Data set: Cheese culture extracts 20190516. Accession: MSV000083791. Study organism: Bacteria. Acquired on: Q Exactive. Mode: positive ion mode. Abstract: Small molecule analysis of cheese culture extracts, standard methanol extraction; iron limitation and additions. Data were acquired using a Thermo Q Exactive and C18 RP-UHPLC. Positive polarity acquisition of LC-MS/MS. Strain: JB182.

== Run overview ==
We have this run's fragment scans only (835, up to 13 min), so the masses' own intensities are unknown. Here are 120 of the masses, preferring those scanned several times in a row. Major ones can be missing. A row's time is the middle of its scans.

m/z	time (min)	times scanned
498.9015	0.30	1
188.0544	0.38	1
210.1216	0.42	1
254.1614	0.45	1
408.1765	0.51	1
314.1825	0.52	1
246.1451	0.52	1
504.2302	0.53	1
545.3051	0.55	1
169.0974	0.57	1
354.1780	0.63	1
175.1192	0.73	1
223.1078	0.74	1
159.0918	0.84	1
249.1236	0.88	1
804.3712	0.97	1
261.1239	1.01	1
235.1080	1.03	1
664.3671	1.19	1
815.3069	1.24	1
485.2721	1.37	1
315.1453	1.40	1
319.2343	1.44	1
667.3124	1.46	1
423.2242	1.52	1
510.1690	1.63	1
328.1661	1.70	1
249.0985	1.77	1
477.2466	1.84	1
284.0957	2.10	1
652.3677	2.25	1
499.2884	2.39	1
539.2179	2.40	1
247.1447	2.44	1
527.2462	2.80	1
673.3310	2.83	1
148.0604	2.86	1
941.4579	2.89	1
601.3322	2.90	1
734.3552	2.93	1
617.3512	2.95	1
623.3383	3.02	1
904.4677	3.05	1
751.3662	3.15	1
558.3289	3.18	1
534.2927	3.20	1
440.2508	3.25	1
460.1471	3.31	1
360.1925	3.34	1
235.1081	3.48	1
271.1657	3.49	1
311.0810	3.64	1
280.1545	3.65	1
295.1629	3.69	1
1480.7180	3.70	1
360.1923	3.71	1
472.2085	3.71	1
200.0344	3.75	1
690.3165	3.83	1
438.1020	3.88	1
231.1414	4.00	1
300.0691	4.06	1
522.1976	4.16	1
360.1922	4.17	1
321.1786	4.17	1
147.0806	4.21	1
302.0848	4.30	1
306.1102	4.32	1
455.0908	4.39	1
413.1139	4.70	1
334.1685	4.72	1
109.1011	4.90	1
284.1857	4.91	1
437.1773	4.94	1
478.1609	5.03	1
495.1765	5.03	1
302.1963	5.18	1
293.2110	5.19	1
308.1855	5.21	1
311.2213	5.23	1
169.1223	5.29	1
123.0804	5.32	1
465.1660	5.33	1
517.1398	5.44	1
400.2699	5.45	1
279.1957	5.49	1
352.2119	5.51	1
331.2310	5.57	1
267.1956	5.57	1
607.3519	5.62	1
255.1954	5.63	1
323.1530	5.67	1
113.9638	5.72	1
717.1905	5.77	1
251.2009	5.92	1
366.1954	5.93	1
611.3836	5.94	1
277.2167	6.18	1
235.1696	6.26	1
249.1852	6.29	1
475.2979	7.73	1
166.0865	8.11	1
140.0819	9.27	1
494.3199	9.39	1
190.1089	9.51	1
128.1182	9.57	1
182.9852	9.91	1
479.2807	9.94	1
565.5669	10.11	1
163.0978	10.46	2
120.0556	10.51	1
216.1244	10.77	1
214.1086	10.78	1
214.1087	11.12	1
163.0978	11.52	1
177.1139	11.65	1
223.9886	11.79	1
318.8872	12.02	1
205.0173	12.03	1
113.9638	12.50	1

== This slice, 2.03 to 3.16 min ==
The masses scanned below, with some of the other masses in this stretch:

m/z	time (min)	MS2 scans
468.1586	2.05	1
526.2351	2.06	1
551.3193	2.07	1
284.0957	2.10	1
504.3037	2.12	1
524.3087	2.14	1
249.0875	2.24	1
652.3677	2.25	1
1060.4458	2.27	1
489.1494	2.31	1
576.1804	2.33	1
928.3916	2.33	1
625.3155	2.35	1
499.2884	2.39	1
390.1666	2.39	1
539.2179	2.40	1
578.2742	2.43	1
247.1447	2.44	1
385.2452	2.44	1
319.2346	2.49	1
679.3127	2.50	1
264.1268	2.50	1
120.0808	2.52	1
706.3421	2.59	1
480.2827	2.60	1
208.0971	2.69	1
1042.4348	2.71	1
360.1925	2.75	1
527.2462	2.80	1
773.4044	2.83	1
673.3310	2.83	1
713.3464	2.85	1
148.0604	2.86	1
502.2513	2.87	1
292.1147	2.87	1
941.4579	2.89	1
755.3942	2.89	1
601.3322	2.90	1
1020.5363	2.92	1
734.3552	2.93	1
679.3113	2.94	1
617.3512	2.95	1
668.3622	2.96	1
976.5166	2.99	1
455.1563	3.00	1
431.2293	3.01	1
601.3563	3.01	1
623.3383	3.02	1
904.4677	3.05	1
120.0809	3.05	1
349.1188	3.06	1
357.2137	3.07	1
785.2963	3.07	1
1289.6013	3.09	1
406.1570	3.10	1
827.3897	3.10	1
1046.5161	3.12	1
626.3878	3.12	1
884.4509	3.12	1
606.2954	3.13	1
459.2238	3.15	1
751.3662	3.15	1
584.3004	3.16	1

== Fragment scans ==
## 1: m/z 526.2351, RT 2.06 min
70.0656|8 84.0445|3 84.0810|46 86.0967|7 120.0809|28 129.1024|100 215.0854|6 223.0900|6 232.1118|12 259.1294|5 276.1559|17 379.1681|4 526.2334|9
Fragments with one fitting formula: 129.1024 C6H13N2O+, 120.0809 C8H10N+, 86.0967 C5H12N+, 84.0810 C5H10N+, 70.0656 C4H8N+. Tentative formulas, best first: C26H37N3NaO5S+ 0.09.

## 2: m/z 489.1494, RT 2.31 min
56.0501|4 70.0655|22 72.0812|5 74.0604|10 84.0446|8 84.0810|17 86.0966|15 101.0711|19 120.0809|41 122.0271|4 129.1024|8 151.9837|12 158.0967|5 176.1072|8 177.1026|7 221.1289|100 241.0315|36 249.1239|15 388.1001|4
Fragments with one fitting formula: 129.1024 C6H13N2O+, 120.0809 C8H10N+, 101.0711 C4H9N2O+, 86.0966 C5H12N+, 84.0810 C5H10N+, 84.0446 C4H6NO+, 74.0604 C3H8NO+, 72.0812 C4H10N+, 70.0655 C4H8N+.

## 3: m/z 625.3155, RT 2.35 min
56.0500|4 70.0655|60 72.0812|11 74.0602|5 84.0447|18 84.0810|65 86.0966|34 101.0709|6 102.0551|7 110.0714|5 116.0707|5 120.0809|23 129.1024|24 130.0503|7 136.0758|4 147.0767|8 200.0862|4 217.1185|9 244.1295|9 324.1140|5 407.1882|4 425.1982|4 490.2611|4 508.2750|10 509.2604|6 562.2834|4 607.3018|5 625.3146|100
Fragments with one fitting formula: 147.0767 C5H11N2O3+, 136.0758 C8H10NO+, 130.0503 C5H8NO3+, 129.1024 C6H13N2O+, 120.0809 C8H10N+, 116.0707 C5H10NO2+, 110.0714 C5H8N3+, 102.0551 C4H8NO2+, 101.0709 C4H9N2O+, 86.0966 C5H12N+, 84.0810 C5H10N+, 84.0447 C4H6NO+, 74.0602 C3H8NO+, 72.0812 C4H10N+, 70.0655 C4H8N+, 56.0500 C3H6N+.

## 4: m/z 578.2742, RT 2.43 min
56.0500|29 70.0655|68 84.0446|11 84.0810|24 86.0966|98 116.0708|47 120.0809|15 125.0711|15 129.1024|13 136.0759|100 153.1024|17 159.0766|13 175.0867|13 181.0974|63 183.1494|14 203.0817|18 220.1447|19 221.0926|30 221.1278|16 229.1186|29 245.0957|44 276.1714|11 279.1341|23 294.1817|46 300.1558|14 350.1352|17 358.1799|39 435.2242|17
Fragments with one fitting formula: 159.0766 C6H11N2O3+, 153.1024 C8H13N2O+, 136.0759 C8H10NO+, 129.1024 C6H13N2O+, 125.0711 C6H9N2O+, 120.0809 C8H10N+, 116.0708 C5H10NO2+, 86.0966 C5H12N+, 84.0810 C5H10N+, 84.0446 C4H6NO+, 70.0655 C4H8N+, 56.0500 C3H6N+. Tentative formulas, best first: C25H44N3O10S+ 0.23.

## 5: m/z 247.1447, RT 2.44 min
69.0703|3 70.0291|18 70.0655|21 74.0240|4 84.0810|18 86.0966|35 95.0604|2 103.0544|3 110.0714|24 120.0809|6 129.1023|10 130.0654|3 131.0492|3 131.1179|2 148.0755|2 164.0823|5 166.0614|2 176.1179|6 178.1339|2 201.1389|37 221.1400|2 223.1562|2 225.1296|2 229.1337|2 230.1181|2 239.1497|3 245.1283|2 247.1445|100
Tentative composition C14H19N2O2+.
Assigned peaks: 69.0703 = C5H9+; 70.0291 = C3H4NO+; 70.0655 = C4H8N+; 74.0240 = C2H4NO2+; 84.0810 = C5H10N+; 86.0966 = C5H12N+; 95.0604 = C5H7N2+; 103.0544 = C8H7+; 120.0809 = C8H10N+; 129.1023 = C6H13N2O+; 130.0654 = C9H8N+; 131.0492 = C9H7O+; 131.1179 = C6H15N2O+; 148.0755 = C9H10NO+ (loss of C5H9NO); 201.1389 = C13H17N2+ (loss of CH2O2); 229.1337 = C14H17N2O+ (loss of H2O); 230.1181 = C14H16NO2+ (loss of NH3); 247.1445 = precursor

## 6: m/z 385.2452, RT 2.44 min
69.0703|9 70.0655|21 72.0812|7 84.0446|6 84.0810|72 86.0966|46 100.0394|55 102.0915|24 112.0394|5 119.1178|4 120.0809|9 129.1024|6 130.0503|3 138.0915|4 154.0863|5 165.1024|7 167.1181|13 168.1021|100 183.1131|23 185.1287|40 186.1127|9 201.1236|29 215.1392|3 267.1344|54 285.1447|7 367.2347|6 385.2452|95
C18H33N4O5+; most likely C18H32N4O5 as [M+H]+. No structure assigned.
Assigned peaks: 69.0703 = C5H9+; 70.0655 = C4H8N+; 72.0812 = C4H10N+; 84.0446 = C4H6NO+; 84.0810 = C5H10N+; 86.0966 = C5H12N+; 100.0394 = C4H6NO2+; 102.0915 = C5H12NO+; 112.0394 = C5H6NO2+; 120.0809 = C8H10N+; 129.1024 = C6H13N2O+; 154.0863 = C8H12NO2+; 165.1024 = C9H13N2O+; 167.1181 = C9H15N2O+; 168.1021 = C9H14NO2+; 183.1131 = C9H15N2O2+; 185.1287 = C9H17N2O2+; 186.1127 = C9H16NO3+; 201.1236 = C9H17N2O3+; 267.1344 = C13H19N2O4+; 285.1447 = C13H21N2O5+; 367.2347 = C18H31N4O4+ (loss of H2O); 385.2452 = precursor

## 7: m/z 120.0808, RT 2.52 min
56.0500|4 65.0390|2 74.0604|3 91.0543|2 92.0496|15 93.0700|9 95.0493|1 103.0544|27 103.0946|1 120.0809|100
Ion formula C8H10N+; adduct and structure open.
Assigned peaks: 56.0500 = C3H6N+ (loss of C5H4); 65.0390 = C5H5+ (loss of C3H5N); 91.0543 = C7H7+ (loss of CH3N); 92.0496 = C6H6N+ (loss of C2H4); 93.0700 = C7H9+ (loss of HCN); 103.0544 = C8H7+ (loss of NH3); 120.0809 = precursor

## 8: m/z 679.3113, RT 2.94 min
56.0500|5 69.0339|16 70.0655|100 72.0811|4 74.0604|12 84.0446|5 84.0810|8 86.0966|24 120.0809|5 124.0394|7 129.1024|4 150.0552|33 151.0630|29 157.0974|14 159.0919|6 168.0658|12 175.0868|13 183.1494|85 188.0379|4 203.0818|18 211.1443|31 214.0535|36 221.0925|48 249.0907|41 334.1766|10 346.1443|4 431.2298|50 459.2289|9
C31H47N6O9S+; most likely C31H46N6O9S as [M+H]+. No structure assigned.
Assigned peaks: 56.0500 = C3H6N+; 69.0339 = C4H5O+; 70.0655 = C4H8N+; 74.0604 = C3H8NO+; 84.0446 = C4H6NO+; 84.0810 = C5H10N+; 86.0966 = C5H12N+; 120.0809 = C8H10N+; 124.0394 = C6H6NO2+; 129.1024 = C6H13N2O+; 150.0552 = C8H8NO2+; 151.0630 = C8H9NO2+•; 157.0974 = C7H13N2O2+; 159.0919 = C10H11N2+; 168.0658 = C8H10NO3+; 175.0868 = C10H11N2O+; 183.1494 = C10H19N2O+; 203.0818 = C11H11N2O2+; 211.1443 = C11H19N2O2+; 214.0535 = C9H12NO3S+; 221.0925 = C11H13N2O3+; 334.1766 = C17H24N3O4+

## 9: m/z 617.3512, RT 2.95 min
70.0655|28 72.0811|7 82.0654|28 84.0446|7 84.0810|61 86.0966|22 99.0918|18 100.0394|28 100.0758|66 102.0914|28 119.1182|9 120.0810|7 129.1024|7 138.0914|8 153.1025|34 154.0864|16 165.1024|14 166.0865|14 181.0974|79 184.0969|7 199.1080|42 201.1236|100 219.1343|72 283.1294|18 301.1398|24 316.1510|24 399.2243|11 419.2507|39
Tentatively O=C1CCC(=O)N(O)CCCCCNC(=O)CCC(=O)N(O)CCCCCN(O)C(=O)CCC(=O)N(O)CCCCCN1 or a related isomer (C27H48N6O10, [M+H]+).
Assigned peaks: 70.0655 = C4H8N+; 72.0811 = C4H10N+; 82.0654 = C5H8N+; 84.0446 = C4H6NO+; 84.0810 = C5H10N+; 86.0966 = C5H12N+; 99.0918 = C5H11N2+; 100.0394 = C4H6NO2+; 100.0758 = C5H10NO+; 102.0914 = C5H12NO+; 119.1182 = C5H15N2O+; 120.0810 = C8H10N+; 129.1024 = C6H13N2O+; 138.0914 = C8H12NO+; 153.1025 = C8H13N2O+; 154.0864 = C8H12NO2+; 165.1024 = C9H13N2O+; 166.0865 = C9H12NO2+; 181.0974 = C9H13N2O2+; 184.0969 = C9H14NO3+; 199.1080 = C9H15N2O3+; 201.1236 = C9H17N2O3+; 219.1343 = C9H19N2O4+; 283.1294 = C13H19N2O5+; 301.1398 = C13H21N2O6+; 316.1510 = C13H22N3O6+; 399.2243 = C18H31N4O6+; 419.2507 = C18H35N4O7+

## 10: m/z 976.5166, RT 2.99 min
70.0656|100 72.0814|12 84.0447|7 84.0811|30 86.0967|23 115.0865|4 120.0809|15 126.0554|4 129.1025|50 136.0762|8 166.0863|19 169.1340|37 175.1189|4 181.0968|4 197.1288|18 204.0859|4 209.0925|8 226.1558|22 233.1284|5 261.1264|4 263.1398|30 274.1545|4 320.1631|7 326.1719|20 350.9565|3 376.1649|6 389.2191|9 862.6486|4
Fragments with one fitting formula: 169.1340 C9H17N2O+, 136.0762 C8H10NO+, 129.1025 C6H13N2O+, 120.0809 C8H10N+, 86.0967 C5H12N+, 84.0811 C5H10N+, 84.0447 C4H6NO+, 72.0814 C4H10N+, 70.0656 C4H8N+.

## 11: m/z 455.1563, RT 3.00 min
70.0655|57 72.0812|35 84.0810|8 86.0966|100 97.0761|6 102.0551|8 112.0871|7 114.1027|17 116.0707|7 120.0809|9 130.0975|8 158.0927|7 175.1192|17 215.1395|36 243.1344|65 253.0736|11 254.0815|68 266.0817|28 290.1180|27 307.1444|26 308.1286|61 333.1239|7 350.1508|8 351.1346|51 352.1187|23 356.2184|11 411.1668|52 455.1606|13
Precursor loses CO2 to 411.1668. Tentative formulas, best first: C22H23N4O7+ 0.62. Top candidate: [M+H]+ of C22H22N4O7. If C22H23N4O7+: fragment formulas: 411.1668 C21H23N4O5+, 352.1187 C20H18NO5+, 351.1346 C20H19N2O4+, 350.1508 C20H20N3O3+, 333.1239 C20H17N2O3+, 308.1286 C19H18NO3+, 307.1444 C19H19N2O2+, 290.1180 C19H16NO2+, 266.0817 C16H12NO3+, 254.0815 C15H12NO3+, 175.1192 C6H15N4O2+, 158.0927 C6H12N3O2+, 130.0975 C5H12N3O+, 120.0809 C8H10N+, 116.0707 C5H10NO2+, 114.1027 C5H12N3+, 112.0871 C5H10N3+, 102.0551 C4H8NO2+, 97.0761 C5H9N2+, 86.0966 C5H12N+, 84.0810 C5H10N+, 72.0812 C4H10N+, 70.0655 C4H8N+.

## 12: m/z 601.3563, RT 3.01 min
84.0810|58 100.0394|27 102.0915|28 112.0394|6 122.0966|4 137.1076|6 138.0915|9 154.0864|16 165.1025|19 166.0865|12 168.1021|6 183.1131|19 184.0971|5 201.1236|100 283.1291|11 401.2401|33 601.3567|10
C27H48N6O9, seen as [M+H]+. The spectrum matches deferrioxamine E, O=C1CCC(=O)N(O)CCCCCNC(=O)CCC(=O)N(O)CCCCCNC(=O)CCC(=O)N(O)CCCCCN1 (MSI level 2).
Assigned peaks: 84.0810 = C5H10N+; 100.0394 = C4H6NO2+; 102.0915 = C5H12NO+; 112.0394 = C5H6NO2+; 122.0966 = C8H12N+; 137.1076 = C8H13N2+; 138.0915 = C8H12NO+; 154.0864 = C8H12NO2+; 165.1025 = C9H13N2O+; 166.0865 = C9H12NO2+; 168.1021 = C9H14NO2+; 183.1131 = C9H15N2O2+; 184.0971 = C9H14NO3+; 201.1236 = C9H17N2O3+; 283.1291 = C13H19N2O5+; 401.2401 = C18H33N4O6+; 601.3567 = precursor

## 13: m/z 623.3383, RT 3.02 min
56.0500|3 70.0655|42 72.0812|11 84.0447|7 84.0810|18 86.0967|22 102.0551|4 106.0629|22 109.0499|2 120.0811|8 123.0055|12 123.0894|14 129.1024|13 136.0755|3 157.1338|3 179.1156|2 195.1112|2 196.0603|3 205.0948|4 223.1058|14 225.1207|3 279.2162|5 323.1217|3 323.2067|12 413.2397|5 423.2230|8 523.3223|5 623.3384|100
Appears at about the same time as scan 12, and the two masses fit one molecule, C27H48N6O9, as [M+H]+ there and [M+Na]+ here. The ion is then C27H48N6NaO9+.
Assigned peaks: 56.0500 = C3H6N+; 70.0655 = C4H8N+; 72.0812 = C4H10N+; 84.0447 = C4H6NO+; 84.0810 = C5H10N+; 86.0967 = C5H12N+; 102.0551 = C4H8NO2+; 106.0629 = C5H9NNa+; 109.0499 = C3H9O4+; 120.0811 = C8H10N+; 123.0055 = C4H4NaO3+; 123.0894 = C5H12N2Na+; 129.1024 = C6H13N2O+; 136.0755 = C8H10NO+; 157.1338 = C8H17N2O+; 179.1156 = C8H16N2NaO+; 195.1112 = C8H16N2NaO2+; 205.0948 = C9H14N2NaO2+; 223.1058 = C9H16N2NaO3+; 225.1207 = C9H18N2NaO3+; 323.1217 = C13H20N2NaO6+; 413.2397 = C19H33N4O6+; 523.3223 = C23H44N6NaO6+; 623.3384 = precursor

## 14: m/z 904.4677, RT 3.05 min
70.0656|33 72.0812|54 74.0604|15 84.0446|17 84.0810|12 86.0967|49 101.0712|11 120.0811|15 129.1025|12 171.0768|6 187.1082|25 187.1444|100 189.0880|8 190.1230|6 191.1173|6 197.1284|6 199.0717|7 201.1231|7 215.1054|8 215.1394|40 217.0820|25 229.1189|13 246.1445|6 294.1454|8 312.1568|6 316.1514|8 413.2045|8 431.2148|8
Fragments with one fitting formula: 171.0768 C7H11N2O3+, 129.1025 C6H13N2O+, 120.0811 C8H10N+, 101.0712 C4H9N2O+, 86.0967 C5H12N+, 84.0810 C5H10N+, 84.0446 C4H6NO+, 74.0604 C3H8NO+, 72.0812 C4H10N+, 70.0656 C4H8N+.

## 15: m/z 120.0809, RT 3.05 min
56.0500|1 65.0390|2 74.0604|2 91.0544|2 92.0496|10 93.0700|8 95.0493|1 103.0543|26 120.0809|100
Ion formula C8H10N+; adduct and structure open.
Assigned peaks: 56.0500 = C3H6N+ (loss of C5H4); 65.0390 = C5H5+ (loss of C3H5N); 91.0544 = C7H7+ (loss of CH3N); 92.0496 = C6H6N+ (loss of C2H4); 93.0700 = C7H9+ (loss of HCN); 103.0543 = C8H7+ (loss of NH3); 120.0809 = precursor

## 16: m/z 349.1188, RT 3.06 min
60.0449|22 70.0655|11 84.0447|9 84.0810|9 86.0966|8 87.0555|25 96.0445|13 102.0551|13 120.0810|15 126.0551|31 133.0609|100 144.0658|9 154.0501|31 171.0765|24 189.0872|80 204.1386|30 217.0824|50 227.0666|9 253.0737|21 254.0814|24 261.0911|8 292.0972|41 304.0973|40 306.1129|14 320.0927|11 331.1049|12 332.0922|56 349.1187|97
Tentative composition C20H17N2O4+.
Structure candidates for C20H16N2O4 [M+H]+, most likely first: O=C1NCCc2c[nH]c3ccc4c(c23)C1C(c1ccc2c(c1)OCO2)O4 8%; Cn1cc(C=C2Oc3cc(OCC(N)=O)ccc3C2=O)c2ccccc21 6%; something else 86%
Assigned peaks: 60.0449 = C2H6NO+; 70.0655 = C4H8N+; 84.0447 = C4H6NO+; 87.0555 = C3H7N2O+; 96.0445 = C5H6NO+; 102.0551 = C4H8NO2+; 120.0810 = C8H10N+; 126.0551 = C6H8NO2+; 133.0609 = C4H9N2O3+; 144.0658 = C6H10NO3+; 154.0501 = C7H8NO3+; 253.0737 = C15H11NO3+•; 254.0814 = C15H12NO3+ (loss of C5H5NO); 261.0911 = C18H13O2+ (loss of C2H4N2O2); 292.0972 = C18H14NO3+ (loss of C2H3NO); 304.0973 = C19H14NO3+ (loss of CH3NO); 306.1129 = C19H16NO3+ (loss of HNCO); 320.0927 = C19H14NO4+ (loss of CH3N); 332.0922 = C20H14NO4+ (loss of NH3); 349.1187 = precursor

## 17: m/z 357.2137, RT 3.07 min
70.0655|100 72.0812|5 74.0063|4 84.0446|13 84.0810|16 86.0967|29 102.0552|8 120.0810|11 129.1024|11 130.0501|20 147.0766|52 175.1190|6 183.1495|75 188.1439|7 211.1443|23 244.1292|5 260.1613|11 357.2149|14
C16H29N4O5+; most likely C16H28N4O5 as [M+H]+. No structure assigned.
Structure candidates for C16H28N4O5 [M+H]+, most likely first: Leu-Pro-Gln, CC(C)CC(N)C(=O)N1CCCC1C(=O)NC(CCC(N)=O)C(=O)O 24%; Ile-Pro-Gln, CCC(C)C(N)C(=O)N1CCCC1C(=O)NC(CCC(N)=O)C(=O)O 15%; something else 61%
Assigned peaks: 70.0655 = C4H8N+; 72.0812 = C4H10N+; 84.0446 = C4H6NO+; 84.0810 = C5H10N+; 86.0967 = C5H12N+; 102.0552 = C4H8NO2+; 120.0810 = C8H10N+; 129.1024 = C6H13N2O+; 130.0501 = C5H8NO3+; 147.0766 = C5H11N2O3+; 175.1190 = C6H15N4O2+; 183.1495 = C10H19N2O+; 188.1439 = C13H18N+; 211.1443 = C11H19N2O2+; 244.1292 = C10H18N3O4+; 260.1613 = C11H22N3O4+ (loss of C5H7NO); 357.2149 = precursor

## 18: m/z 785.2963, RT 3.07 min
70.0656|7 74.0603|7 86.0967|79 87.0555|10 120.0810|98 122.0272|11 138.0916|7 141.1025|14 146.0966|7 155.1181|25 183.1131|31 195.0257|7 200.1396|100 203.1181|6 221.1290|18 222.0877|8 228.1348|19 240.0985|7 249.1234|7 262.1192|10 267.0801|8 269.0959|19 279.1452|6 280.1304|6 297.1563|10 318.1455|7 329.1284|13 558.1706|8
C32H49N8O11S2+; most likely C32H48N8O11S2 as [M+H]+. No structure assigned.
Assigned peaks: 70.0656 = C4H8N+; 74.0603 = C3H8NO+; 86.0967 = C5H12N+; 87.0555 = C3H7N2O+; 120.0810 = C8H10N+; 122.0272 = C3H8NO2S+; 138.0916 = C8H12NO+; 141.1025 = C7H13N2O+; 146.0966 = C10H12N+; 155.1181 = C8H15N2O+; 200.1396 = C9H18N3O2+; 203.1181 = C12H15N2O+; 222.0877 = C10H12N3O3+; 228.1348 = C10H18N3O3+; 262.1192 = C13H16N3O3+

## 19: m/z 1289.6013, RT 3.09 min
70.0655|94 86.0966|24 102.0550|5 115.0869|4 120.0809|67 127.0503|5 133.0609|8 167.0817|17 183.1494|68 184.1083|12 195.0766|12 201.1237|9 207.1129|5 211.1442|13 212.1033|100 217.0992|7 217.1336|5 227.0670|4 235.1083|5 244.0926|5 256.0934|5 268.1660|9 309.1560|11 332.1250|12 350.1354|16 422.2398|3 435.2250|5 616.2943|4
Fragments with one fitting formula: 167.0817 C8H11N2O2+, 120.0809 C8H10N+, 102.0550 C4H8NO2+, 86.0966 C5H12N+, 70.0655 C4H8N+.

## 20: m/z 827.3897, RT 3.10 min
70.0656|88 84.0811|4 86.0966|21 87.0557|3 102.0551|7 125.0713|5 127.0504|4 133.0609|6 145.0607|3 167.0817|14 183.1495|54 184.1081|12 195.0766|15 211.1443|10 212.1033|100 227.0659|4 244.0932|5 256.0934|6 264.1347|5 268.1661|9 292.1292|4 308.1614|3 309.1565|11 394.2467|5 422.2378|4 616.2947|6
Fragments with one fitting formula: 167.0817 C8H11N2O2+, 102.0551 C4H8NO2+, 86.0966 C5H12N+, 70.0656 C4H8N+.

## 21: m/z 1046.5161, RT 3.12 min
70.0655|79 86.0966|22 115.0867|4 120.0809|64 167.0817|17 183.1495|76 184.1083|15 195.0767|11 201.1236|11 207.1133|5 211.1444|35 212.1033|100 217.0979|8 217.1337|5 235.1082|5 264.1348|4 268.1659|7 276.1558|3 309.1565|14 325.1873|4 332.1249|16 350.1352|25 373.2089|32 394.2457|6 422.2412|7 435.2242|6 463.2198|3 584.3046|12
Fragments with one fitting formula: 167.0817 C8H11N2O2+, 120.0809 C8H10N+, 86.0966 C5H12N+, 70.0655 C4H8N+.

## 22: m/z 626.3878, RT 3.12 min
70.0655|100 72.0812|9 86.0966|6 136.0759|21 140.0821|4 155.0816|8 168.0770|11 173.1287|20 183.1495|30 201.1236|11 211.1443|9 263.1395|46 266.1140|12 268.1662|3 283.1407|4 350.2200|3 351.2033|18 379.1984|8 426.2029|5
Fragments with one fitting formula: 173.1287 C8H17N2O2+, 168.0770 C7H10N3O2+, 155.0816 C7H11N2O2+, 136.0759 C8H10NO+, 86.0966 C5H12N+, 72.0812 C4H10N+, 70.0655 C4H8N+. Tentative formulas, best first: C29H52N7O8+ 0.14.

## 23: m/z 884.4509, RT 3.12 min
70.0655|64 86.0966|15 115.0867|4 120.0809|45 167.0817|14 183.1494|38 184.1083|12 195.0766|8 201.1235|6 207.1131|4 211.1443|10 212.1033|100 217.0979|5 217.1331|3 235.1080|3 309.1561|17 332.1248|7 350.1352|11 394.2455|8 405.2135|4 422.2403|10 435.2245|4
Tentative composition C42H62N9O12+. This ion alone may not settle the call.
Assigned peaks: 70.0655 = C4H8N+; 86.0966 = C5H12N+; 120.0809 = C8H10N+; 167.0817 = C8H11N2O2+; 183.1494 = C10H19N2O+; 184.1083 = C8H14N3O2+; 195.0766 = C9H11N2O3+; 201.1235 = C9H17N2O3+; 211.1443 = C11H19N2O2+; 212.1033 = C9H14N3O3+; 217.0979 = C12H13N2O2+; 309.1561 = C14H21N4O4+; 350.1352 = C16H20N3O6+

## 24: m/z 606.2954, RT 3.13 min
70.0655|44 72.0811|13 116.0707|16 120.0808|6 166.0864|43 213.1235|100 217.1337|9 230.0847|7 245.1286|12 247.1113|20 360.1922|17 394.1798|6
C29H44N5O7S+; most likely C29H43N5O7S as [M+H]+. No structure assigned.
Assigned peaks: 70.0655 = C4H8N+; 72.0811 = C4H10N+; 116.0707 = C5H10NO2+; 120.0808 = C8H10N+; 166.0864 = C9H12NO2+; 213.1235 = C10H17N2O3+; 217.1337 = C13H17N2O+; 230.0847 = C10H16NO3S+; 245.1286 = C14H17N2O2+

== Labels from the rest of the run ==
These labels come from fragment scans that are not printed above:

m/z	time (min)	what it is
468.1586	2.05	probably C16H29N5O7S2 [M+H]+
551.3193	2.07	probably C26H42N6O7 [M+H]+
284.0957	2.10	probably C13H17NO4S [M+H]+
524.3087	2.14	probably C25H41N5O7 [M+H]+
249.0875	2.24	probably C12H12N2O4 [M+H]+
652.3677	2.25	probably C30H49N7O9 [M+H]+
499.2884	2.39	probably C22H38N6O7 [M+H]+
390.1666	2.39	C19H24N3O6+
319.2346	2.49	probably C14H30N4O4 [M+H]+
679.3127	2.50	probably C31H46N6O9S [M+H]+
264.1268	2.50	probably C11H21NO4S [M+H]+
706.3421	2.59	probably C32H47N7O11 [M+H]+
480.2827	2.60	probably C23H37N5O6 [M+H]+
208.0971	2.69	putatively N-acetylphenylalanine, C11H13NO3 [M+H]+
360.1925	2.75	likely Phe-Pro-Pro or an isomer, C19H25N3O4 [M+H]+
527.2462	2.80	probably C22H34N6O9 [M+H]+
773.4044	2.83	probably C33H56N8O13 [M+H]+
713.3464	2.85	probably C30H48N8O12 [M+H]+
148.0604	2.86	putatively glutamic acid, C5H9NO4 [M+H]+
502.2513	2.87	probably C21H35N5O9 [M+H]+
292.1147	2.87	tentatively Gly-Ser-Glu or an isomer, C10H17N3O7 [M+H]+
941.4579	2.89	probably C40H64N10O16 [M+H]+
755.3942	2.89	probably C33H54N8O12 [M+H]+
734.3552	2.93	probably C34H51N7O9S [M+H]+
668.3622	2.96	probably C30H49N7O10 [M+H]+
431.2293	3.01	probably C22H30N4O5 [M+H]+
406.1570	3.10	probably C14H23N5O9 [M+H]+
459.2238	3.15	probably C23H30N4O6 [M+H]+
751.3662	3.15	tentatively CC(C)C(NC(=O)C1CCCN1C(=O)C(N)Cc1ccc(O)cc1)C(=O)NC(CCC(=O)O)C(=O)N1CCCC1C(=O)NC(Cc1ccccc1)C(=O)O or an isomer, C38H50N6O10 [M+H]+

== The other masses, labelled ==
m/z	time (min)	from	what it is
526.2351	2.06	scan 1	unknown
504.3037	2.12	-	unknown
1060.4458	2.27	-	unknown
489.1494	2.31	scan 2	unknown
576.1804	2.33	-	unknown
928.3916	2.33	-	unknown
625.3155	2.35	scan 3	unknown
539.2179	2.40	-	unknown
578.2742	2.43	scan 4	unknown
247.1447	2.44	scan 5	tentatively C14H19N2O2+
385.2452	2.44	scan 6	probably C18H32N4O5 [M+H]+
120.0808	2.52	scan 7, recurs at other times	C8H10N+ (perhaps background, or a peak's tail)
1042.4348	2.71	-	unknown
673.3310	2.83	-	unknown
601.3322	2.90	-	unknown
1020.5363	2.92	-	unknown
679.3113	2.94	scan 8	probably C31H46N6O9S [M+H]+
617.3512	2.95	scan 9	tentatively O=C1CCC(=O)N(O)CCCCCNC(=O)CCC(=O)N(O)CCCCCN(O)C(=O)CCC(=O)N(O)CCCCCN1 or an isomer, C27H48N6O10 [M+H]+
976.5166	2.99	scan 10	unknown
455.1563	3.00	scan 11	unknown
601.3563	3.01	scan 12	putatively deferrioxamine E, C27H48N6O9 [M+H]+
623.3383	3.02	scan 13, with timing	probably [M+Na]+ of the molecule that gives 601.3563 (putatively deferrioxamine E)
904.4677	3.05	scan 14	unknown
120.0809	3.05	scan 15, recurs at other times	C8H10N+ (perhaps background, or a peak's tail)
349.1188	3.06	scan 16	tentatively C20H17N2O4+
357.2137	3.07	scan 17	probably C16H28N4O5 [M+H]+
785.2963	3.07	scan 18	probably C32H48N8O11S2 [M+H]+
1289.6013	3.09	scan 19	unknown
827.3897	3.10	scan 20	unknown
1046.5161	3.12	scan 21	unknown
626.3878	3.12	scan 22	unknown
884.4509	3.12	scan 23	tentatively C42H62N9O12+
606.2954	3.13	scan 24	probably C29H43N5O7S [M+H]+
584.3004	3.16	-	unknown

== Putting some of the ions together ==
- At 3.01 min, 2 masses probably come from one molecule, putatively deferrioxamine E (C27H48N6O9): 601.3563 [M+H]+ and 623.3383 [M+Na]+.